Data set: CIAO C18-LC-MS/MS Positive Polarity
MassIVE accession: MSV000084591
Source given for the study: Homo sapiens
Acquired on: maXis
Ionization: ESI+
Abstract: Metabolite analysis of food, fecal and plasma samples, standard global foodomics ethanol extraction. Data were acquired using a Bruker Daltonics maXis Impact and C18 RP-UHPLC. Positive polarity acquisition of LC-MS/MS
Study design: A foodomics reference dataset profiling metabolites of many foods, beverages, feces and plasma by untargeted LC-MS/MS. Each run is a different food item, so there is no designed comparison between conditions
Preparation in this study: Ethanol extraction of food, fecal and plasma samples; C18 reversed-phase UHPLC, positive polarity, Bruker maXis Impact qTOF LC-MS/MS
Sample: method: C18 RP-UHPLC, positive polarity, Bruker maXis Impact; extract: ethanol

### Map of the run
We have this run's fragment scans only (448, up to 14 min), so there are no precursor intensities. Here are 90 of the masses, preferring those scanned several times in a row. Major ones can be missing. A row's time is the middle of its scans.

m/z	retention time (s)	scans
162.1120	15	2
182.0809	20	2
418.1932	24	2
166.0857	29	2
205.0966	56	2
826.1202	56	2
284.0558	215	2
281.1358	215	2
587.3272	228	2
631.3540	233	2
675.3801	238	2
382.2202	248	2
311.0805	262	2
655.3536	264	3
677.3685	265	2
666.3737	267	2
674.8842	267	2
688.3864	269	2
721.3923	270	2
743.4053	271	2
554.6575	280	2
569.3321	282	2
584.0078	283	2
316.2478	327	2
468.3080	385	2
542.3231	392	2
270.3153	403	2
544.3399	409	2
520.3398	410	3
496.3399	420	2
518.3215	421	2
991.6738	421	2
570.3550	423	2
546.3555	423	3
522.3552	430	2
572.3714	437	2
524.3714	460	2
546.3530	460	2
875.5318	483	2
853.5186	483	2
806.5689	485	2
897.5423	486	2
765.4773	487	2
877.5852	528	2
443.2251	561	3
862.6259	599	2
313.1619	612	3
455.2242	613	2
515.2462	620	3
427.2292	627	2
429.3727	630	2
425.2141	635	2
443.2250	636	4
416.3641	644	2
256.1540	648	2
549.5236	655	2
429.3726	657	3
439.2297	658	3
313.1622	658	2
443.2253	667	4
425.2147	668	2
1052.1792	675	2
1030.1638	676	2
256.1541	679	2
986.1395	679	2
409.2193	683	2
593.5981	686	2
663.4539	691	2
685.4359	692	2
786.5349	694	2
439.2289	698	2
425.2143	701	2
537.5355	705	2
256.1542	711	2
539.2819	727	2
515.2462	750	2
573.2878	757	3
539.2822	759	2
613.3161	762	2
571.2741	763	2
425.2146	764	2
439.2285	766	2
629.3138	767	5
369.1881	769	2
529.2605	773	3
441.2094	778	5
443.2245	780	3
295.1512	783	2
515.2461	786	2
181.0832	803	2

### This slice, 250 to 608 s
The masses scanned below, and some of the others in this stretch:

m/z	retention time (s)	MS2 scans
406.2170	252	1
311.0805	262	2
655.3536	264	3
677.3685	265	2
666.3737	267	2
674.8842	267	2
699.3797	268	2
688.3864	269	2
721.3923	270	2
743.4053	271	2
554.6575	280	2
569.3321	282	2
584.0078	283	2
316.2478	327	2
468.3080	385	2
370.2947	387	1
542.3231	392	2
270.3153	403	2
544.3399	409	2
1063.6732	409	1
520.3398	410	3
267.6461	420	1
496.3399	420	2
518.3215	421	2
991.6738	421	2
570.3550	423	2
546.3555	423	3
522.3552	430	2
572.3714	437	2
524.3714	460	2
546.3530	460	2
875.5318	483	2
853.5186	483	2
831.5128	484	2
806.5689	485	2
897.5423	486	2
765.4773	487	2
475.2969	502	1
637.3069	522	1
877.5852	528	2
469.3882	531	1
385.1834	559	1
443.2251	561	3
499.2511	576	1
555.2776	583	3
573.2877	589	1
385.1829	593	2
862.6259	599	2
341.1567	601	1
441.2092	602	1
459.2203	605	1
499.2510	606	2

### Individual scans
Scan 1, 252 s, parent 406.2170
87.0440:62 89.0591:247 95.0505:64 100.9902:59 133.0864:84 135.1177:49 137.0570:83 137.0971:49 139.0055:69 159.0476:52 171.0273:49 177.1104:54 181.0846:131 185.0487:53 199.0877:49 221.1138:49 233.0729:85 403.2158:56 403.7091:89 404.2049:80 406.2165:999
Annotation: Ion formula probably C20H33NNaO6+. Another ion of the same compound would help confirm this.

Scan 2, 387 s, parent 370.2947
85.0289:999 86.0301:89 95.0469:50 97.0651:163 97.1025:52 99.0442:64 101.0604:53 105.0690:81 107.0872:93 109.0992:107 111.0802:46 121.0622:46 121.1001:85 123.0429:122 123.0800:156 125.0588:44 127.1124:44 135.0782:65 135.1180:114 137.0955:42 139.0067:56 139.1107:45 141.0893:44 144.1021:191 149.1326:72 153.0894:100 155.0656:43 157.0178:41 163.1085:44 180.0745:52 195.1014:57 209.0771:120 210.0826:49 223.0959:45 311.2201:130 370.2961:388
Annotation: Fragments are those of a acylcarnitine. Mass fits CAR 14:1, C21H39NO4, as [M+H]+.
Annotated peaks:
- 85.0289 C4H5O2+
- 97.0651 C6H9O+
- 99.0442 C5H7O2+
- 101.0604 C5H9O2+
- 105.0690 C8H9+
- 111.0802 C7H11O+
- 121.1001 C9H13+
- 125.0588 C7H9O2+
- 127.1124 C8H15O+
- 137.0955 C9H13O+
- 139.1107 C9H15O+
- 144.1021 C7H14NO2+
- 149.1326 C11H17+
- 311.2201 C18H31O4+ (C3H9N lost)
- 370.2961 C21H40NO4+ (precursor)

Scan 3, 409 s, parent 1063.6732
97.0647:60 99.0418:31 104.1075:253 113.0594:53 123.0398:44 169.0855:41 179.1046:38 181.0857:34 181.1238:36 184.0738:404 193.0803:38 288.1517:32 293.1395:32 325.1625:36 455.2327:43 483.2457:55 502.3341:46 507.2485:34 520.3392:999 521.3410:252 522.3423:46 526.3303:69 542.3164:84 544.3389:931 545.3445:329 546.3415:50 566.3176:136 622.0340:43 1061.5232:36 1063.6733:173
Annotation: Small ions: 104.1075 C5H14NO+, 97.0647 C6H9O+. Often a marker: 104.1075 (choline); isomers are possible. No formula scored well. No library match.

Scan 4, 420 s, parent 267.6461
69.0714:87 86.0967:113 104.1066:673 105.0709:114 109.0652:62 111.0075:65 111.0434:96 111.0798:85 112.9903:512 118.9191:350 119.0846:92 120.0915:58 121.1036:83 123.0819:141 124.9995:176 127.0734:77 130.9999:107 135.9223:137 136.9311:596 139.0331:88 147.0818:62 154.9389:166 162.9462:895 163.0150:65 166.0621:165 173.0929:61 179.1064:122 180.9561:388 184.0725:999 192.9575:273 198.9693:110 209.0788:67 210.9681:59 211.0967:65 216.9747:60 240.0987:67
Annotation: No formula scored well. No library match.

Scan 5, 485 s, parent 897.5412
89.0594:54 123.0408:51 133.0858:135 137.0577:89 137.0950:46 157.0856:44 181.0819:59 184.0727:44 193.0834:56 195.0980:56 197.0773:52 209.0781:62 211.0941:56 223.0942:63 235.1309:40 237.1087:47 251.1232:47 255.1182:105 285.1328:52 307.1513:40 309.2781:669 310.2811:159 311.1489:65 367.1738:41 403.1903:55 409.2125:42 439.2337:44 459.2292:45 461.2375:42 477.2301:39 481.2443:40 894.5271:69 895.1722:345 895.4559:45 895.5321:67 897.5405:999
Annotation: Small ions: 157.0856 C8H13O3+, 133.0858 C6H13O3+, 89.0594 C4H9O2+. Often a marker: 133.0858 (polyethylene glycol unit); isomers are possible. No formula scored well. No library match.

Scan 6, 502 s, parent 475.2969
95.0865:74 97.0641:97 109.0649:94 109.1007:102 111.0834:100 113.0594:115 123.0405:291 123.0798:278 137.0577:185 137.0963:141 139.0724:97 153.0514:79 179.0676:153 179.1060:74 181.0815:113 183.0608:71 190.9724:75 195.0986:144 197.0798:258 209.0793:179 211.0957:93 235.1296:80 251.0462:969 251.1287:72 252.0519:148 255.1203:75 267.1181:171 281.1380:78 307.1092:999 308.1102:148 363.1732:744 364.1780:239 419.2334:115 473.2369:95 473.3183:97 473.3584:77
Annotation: C28H44O4P+; most likely C28H43O4P as [M+H]+. No structure assigned.
Annotated peaks:
- 97.0641 C6H9O+
- 109.0649 C7H9O+
- 109.1007 C8H13+
- 137.0963 C9H13O+
- 251.0462 C12H12O4P+
- 307.1092 C16H20O4P+
- 363.1732 C20H28O4P+
- 419.2334 C24H36O4P+ (C4H8 lost)
Chance of each structure for C28H43O4P [M+H]+:
- CC(C)(C)CC(C)(C)c1ccc(OP(=O)(O)Oc2ccc(C(C)(C)CC(C)(C)C)cc2)cc1: 0.34
- bis(2,4-ditert-butylphenyl) hydrogen phosphate, CC(C)(C)c1ccc(OP(=O)(O)Oc2ccc(C(C)(C)C)cc2C(C)(C)C)c(C(C)(C)C)c1: 0.11
- bis(4-tert-butylphenyl) 2-ethylhexyl phosphate, CCCCC(CC)COP(=O)(Oc1ccc(C(C)(C)C)cc1)Oc1ccc(C(C)(C)C)cc1: 0.08
- 2-hexyldecyl diphenyl phosphate, CCCCCCCCC(CCCCCC)COP(=O)(Oc1ccccc1)Oc1ccccc1: 0.07
- bis(4-octylphenyl) hydrogen phosphate, CCCCCCCCc1ccc(OP(=O)(O)Oc2ccc(CCCCCCCC)cc2)cc1: 0.06
- other: 0.34

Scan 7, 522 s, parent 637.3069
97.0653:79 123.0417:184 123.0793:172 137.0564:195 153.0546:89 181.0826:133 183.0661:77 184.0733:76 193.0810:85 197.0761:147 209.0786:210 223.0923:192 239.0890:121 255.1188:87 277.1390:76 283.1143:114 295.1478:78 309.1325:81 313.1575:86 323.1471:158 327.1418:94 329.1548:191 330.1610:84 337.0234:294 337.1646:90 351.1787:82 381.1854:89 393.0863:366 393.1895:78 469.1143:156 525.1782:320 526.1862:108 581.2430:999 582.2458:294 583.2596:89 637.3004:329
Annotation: Mass differences fit C4H8 to 581.2430. Small ions: 153.0546 C8H9O3+, 97.0653 C6H9O+. Candidate ion formulas, none certain: C27H50NaO15+ 0.12. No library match.

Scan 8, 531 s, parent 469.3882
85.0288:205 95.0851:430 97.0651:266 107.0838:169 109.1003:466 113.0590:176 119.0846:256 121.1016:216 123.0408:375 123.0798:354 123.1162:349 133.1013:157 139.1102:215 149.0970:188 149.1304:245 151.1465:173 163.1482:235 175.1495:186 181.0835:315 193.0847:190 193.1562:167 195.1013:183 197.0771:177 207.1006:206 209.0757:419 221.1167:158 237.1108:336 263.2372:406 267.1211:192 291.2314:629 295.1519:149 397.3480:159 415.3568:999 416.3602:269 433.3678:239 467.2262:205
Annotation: Ion formula probably C28H53O5+.
Annotated peaks:
- 85.0288 C4H5O2+
- 95.0851 C7H11+
- 97.0651 C6H9O+
- 109.1003 C8H13+
- 113.0590 C6H9O2+
- 119.0846 C9H11+
- 121.1016 C9H13+
- 123.1162 C9H15+
- 133.1013 C10H13+
- 163.1482 C12H19+
- 193.0847 C11H13O3+
- 207.1006 C12H15O3+
- 221.1167 C13H17O3+
- 263.2372 C18H31O+
- 415.3568 C28H47O2+ (3 H2O lost)
- 433.3678 C28H49O3+ (2 H2O lost)
Chance of each structure for C28H52O5 [M+H]+:
- CC(CCCC(C)(O)CCCC(C)C(=O)O)CCCC1(C)CCC2CC(O)C(C)C(C)C2O1: 0.25
- other: 0.75

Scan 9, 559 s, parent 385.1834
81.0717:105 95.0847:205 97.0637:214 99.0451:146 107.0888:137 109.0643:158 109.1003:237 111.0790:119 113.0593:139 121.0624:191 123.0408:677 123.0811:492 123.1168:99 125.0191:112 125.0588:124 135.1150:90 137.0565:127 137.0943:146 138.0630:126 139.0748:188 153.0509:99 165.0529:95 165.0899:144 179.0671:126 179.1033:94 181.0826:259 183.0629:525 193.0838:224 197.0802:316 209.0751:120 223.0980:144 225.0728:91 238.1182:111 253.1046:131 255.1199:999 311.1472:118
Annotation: Small ions: 123.1168 C9H15+, 109.1003 C8H13+, 95.0847 C7H11+. No formula scored well. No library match.

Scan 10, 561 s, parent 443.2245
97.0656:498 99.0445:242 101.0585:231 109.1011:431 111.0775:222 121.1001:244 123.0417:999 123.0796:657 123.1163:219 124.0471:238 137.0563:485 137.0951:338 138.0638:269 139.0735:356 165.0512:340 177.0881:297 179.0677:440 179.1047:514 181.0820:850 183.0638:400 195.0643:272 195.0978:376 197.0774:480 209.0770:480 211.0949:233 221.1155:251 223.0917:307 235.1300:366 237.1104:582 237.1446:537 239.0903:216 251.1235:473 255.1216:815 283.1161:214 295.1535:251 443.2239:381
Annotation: C20H36NaO9+; most likely C20H36O9 as [M+Na]+. No structure assigned.
Annotated peaks:
- 97.0656 C6H9O+
- 99.0445 C5H7O2+
- 101.0585 C5H9O2+
- 109.1011 C8H13+
- 111.0775 C5H12NaO+
- 121.1001 C9H13+
- 123.1163 C9H15+
- 137.0951 C9H13O+
- 139.0735 C6H12NaO2+
- 165.0512 C7H10NaO3+
- 177.0881 C9H14NaO2+
- 179.0677 C8H12NaO3+
- 179.1047 C9H16NaO2+
- 183.0638 C9H11O4+
- 195.0643 C10H11O4+
- 211.0949 C11H15O4+
- 235.1300 C12H20NaO3+
- 237.1446 C12H22NaO3+
- 239.0903 C12H15O5+
- 251.1235 C12H20NaO4+
- 283.1161 C12H20NaO6+
- 443.2239 C20H36NaO9+ (precursor)

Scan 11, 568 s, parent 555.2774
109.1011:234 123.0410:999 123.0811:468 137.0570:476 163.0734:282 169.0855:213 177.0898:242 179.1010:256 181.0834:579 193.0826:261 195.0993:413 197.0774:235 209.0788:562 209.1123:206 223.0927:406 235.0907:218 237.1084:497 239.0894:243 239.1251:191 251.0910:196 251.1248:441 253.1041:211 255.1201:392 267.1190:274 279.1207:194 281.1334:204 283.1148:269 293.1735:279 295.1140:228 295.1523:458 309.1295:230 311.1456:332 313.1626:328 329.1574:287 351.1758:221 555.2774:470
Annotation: Small ions: 109.1011 C8H13+. Candidate ion formulas, none certain: C26H44NaO11+ 0.29. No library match.

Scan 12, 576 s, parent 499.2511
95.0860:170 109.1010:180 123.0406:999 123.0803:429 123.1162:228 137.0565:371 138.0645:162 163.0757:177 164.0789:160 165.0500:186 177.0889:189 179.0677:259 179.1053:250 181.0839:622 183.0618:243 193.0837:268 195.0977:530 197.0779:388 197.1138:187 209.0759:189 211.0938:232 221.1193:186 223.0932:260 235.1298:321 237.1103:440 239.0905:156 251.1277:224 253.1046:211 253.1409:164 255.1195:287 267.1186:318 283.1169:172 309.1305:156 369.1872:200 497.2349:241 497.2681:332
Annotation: Ion formula probably C23H40NaO10+. A better scan would help confirm this.
Annotated peaks:
- 95.0860 C7H11+
- 109.1010 C8H13+
- 123.1162 C9H15+
- 163.0757 C10H11O2+
- 177.0889 C9H14NaO2+
- 179.0677 C8H12NaO3+
- 179.1053 C11H15O2+
- 183.0618 C7H12NaO4+
- 193.0837 C9H14NaO3+
- 197.1138 C9H18NaO3+
- 211.0938 C9H16NaO4+
- 223.0932 C10H16NaO4+
- 235.1298 C12H20NaO3+
- 239.0905 C12H15O5+
- 251.1277 C14H19O4+
- 253.1046 C11H18NaO5+
- 253.1409 C12H22NaO4+
- 267.1186 C12H20NaO5+
- 283.1169 C14H19O6+
- 309.1305 C14H22NaO6+
- 369.1872 C17H30NaO7+

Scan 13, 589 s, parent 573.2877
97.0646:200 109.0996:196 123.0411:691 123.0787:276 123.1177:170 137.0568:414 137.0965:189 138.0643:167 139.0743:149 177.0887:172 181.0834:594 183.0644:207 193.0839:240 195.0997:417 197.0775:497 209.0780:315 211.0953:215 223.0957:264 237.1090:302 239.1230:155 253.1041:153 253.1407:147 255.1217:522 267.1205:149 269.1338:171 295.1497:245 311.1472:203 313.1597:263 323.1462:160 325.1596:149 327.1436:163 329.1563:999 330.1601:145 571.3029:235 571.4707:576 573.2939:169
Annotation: Small ions: 137.0965 C9H13O+, 97.0646 C6H9O+. Candidate ion formulas, none certain: C26H46NaO12+ 0.09. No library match.

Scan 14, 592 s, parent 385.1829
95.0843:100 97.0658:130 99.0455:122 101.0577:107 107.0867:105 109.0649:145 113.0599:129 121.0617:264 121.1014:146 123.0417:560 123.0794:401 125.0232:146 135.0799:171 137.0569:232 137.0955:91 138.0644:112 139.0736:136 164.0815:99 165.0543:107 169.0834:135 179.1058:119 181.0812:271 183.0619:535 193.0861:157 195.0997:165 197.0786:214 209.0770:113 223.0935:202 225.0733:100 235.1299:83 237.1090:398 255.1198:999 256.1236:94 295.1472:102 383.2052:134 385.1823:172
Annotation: Small ions: 125.0232 C6H5O3+, 121.1014 C9H13+, 113.0599 C6H9O2+, 109.0649 C7H9O+. Candidate ion formulas, none certain: C17H30NaO8+ 0.18. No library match.

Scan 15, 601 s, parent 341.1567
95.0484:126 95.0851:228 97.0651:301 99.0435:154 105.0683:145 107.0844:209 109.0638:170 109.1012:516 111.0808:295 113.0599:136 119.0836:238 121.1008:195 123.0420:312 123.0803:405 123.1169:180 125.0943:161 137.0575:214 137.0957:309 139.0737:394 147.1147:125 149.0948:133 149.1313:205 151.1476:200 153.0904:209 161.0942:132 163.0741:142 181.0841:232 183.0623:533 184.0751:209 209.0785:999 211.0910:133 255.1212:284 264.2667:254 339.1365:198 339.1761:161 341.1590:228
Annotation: C15H26NaO7+; most likely C15H26O7 as [M+Na]+. No structure assigned. A better scan would help confirm this.
Annotated peaks:
- 95.0484 C6H7O+
- 95.0851 C7H11+
- 97.0651 C6H9O+
- 99.0435 C5H7O2+
- 107.0844 C8H11+
- 109.0638 C7H9O+
- 109.1012 C8H13+
- 111.0808 C7H11O+
- 113.0599 C6H9O2+
- 121.1008 C9H13+
- 123.1169 C9H15+
- 125.0943 C6H14NaO+
- 137.0957 C9H13O+
- 149.0948 C10H13O+
- 149.1313 C11H17+
- 151.1476 C11H19+
- 153.0904 C9H13O2+
- 161.0942 C9H14NaO+
- 163.0741 C10H11O2+
- 183.0623 C7H12NaO4+
- 341.1590 C15H26NaO7+ (precursor)

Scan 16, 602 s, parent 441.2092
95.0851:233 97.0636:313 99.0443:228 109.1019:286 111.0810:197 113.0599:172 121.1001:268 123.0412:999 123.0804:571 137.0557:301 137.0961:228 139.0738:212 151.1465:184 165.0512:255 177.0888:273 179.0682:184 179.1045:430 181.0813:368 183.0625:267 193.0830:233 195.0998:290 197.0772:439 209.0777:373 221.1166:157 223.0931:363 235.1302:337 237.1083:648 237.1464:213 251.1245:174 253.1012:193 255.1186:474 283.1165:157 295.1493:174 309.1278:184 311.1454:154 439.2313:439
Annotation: C20H34NaO9+; most likely C20H34O9 as [M+Na]+. No structure assigned. A better scan would help confirm this.
Annotated peaks:
- 95.0851 C7H11+
- 99.0443 C5H7O2+
- 109.1019 C8H13+
- 111.0810 C7H11O+
- 113.0599 C6H9O2+
- 121.1001 C9H13+
- 137.0961 C9H13O+
- 165.0512 C7H10NaO3+
- 177.0888 C9H14NaO2+
- 179.0682 C8H12NaO3+
- 179.1045 C9H16NaO2+
- 183.0625 C7H12NaO4+
- 193.0830 C9H14NaO3+
- 221.1166 C13H17O3+
- 223.0931 C10H16NaO4+
- 235.1302 C12H20NaO3+
- 237.1464 C12H22NaO3+
- 251.1245 C12H20NaO4+
- 283.1165 C14H19O6+
- 295.1493 C14H24NaO5+
- 311.1454 C14H24NaO6+

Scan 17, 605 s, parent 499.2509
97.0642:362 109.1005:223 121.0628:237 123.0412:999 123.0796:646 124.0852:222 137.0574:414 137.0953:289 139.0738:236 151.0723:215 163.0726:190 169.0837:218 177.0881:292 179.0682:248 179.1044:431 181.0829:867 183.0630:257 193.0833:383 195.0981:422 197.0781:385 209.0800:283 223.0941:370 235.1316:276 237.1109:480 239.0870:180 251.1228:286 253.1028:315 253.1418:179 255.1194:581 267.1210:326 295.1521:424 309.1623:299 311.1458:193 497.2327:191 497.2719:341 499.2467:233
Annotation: Ion formula probably C23H40NaO10+.
Annotated peaks:
- 97.0642 C6H9O+
- 109.1005 C8H13+
- 121.0628 C6H10NaO+
- 137.0953 C9H13O+
- 151.0723 C7H12NaO2+
- 163.0726 C8H12NaO2+
- 169.0837 C7H14NaO3+
- 177.0881 C9H14NaO2+
- 179.0682 C8H12NaO3+
- 179.1044 C9H16NaO2+
- 183.0630 C7H12NaO4+
- 193.0833 C9H14NaO3+
- 223.0941 C10H16NaO4+
- 235.1316 C14H19O3+
- 253.1028 C11H18NaO5+
- 311.1458 C14H24NaO6+
- 499.2467 C23H40NaO10+ (precursor)

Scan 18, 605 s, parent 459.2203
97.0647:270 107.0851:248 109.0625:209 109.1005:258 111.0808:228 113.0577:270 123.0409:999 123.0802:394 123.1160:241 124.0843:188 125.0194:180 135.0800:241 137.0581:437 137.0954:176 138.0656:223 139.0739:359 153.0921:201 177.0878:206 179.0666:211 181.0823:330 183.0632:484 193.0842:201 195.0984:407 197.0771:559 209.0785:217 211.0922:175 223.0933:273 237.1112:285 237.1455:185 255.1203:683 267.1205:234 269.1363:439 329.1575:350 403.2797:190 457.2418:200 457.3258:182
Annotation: Ion formula probably C20H36NaO10+. Another ion of the same compound would help confirm this.
Annotated peaks:
- 97.0647 C6H9O+
- 107.0851 C8H11+
- 109.0625 C5H10NaO+
- 109.1005 C8H13+
- 111.0808 C7H11O+
- 113.0577 C4H10NaO2+
- 123.1160 C9H15+
- 135.0800 C9H11O+
- 137.0954 C9H13O+
- 177.0878 C9H14NaO2+
- 179.0666 C8H12NaO3+
- 183.0632 C7H12NaO4+
- 223.0933 C10H16NaO4+
- 237.1455 C12H22NaO3+
- 267.1205 C12H20NaO5+

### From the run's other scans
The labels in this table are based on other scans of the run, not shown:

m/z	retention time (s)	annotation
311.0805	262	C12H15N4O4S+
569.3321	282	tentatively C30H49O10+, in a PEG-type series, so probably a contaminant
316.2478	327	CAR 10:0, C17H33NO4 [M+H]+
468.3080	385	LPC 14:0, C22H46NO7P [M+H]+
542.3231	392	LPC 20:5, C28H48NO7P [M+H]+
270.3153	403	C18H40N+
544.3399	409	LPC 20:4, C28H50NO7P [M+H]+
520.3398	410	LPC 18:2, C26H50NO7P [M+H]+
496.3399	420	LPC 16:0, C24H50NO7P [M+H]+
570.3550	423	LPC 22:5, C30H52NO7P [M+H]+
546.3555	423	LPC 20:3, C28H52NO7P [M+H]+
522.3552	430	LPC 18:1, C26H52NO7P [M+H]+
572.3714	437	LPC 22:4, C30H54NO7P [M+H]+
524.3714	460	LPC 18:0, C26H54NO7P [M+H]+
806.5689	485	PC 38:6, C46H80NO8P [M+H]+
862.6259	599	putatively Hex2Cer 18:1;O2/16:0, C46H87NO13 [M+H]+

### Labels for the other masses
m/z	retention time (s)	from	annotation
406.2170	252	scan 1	tentatively C20H33NNaO6+
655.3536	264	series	likely a PEG-type polymer or detergent, in a series with steps of C2H4O
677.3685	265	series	likely a PEG-type polymer or detergent, in a series with steps of C2H4O
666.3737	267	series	likely a PEG-type polymer or detergent, in a series with steps of C2H4O
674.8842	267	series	likely a PEG-type polymer or detergent, in a series with steps of C2H4O
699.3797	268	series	likely a PEG-type polymer or detergent, in a series with steps of C2H4O
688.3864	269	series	likely a PEG-type polymer or detergent, in a series with steps of C2H4O
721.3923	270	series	likely a PEG-type polymer or detergent, in a series with steps of C2H4O
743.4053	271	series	likely a PEG-type polymer or detergent, in a series with steps of C2H4O
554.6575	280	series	likely a PEG-type polymer or detergent, in a series with steps of C2H4O
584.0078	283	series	likely a PEG-type polymer or detergent, in a series with steps of C2H4O
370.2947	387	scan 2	CAR 14:1, C21H39NO4 [M+H]+
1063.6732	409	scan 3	no label
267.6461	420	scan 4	no label
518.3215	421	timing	probably [M+Na]+ of the molecule that gives 496.3399 (LPC 16:0)
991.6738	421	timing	probably [2M+H]+ of the molecule that gives 496.3399 (LPC 16:0)
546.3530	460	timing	probably [M+Na]+ of the molecule that gives 524.3714 (LPC 18:0)
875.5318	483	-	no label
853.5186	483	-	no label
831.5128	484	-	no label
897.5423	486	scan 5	no label
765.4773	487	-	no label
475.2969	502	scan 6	probably C28H43O4P [M+H]+
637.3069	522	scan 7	no label
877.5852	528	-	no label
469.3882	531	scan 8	tentatively C28H53O5+
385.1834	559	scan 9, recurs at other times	no label (perhaps background, or a peak's tail)
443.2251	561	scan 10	probably C20H36O9 [M+Na]+
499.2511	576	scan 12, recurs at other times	tentatively C23H40NaO10+ (perhaps background, or a peak's tail)
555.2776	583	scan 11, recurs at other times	no label (perhaps background, or a peak's tail)
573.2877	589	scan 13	no label
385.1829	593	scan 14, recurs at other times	no label (perhaps background, or a peak's tail)
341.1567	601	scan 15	probably C15H26O7 [M+Na]+
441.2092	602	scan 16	probably C20H34O9 [M+Na]+
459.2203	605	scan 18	tentatively C20H36NaO10+
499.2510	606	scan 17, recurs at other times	tentatively C23H40NaO10+ (perhaps background, or a peak's tail)

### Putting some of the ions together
- At 420 s, 3 masses probably come from one molecule, LPC 16:0 (C24H50NO7P): 496.3399 [M+H]+, 518.3215 [M+Na]+ and 991.6738 [2M+H]+.
- At 460 s, 2 masses probably come from one molecule, LPC 18:0 (C26H54NO7P): 524.3714 [M+H]+ and 546.3530 [M+Na]+.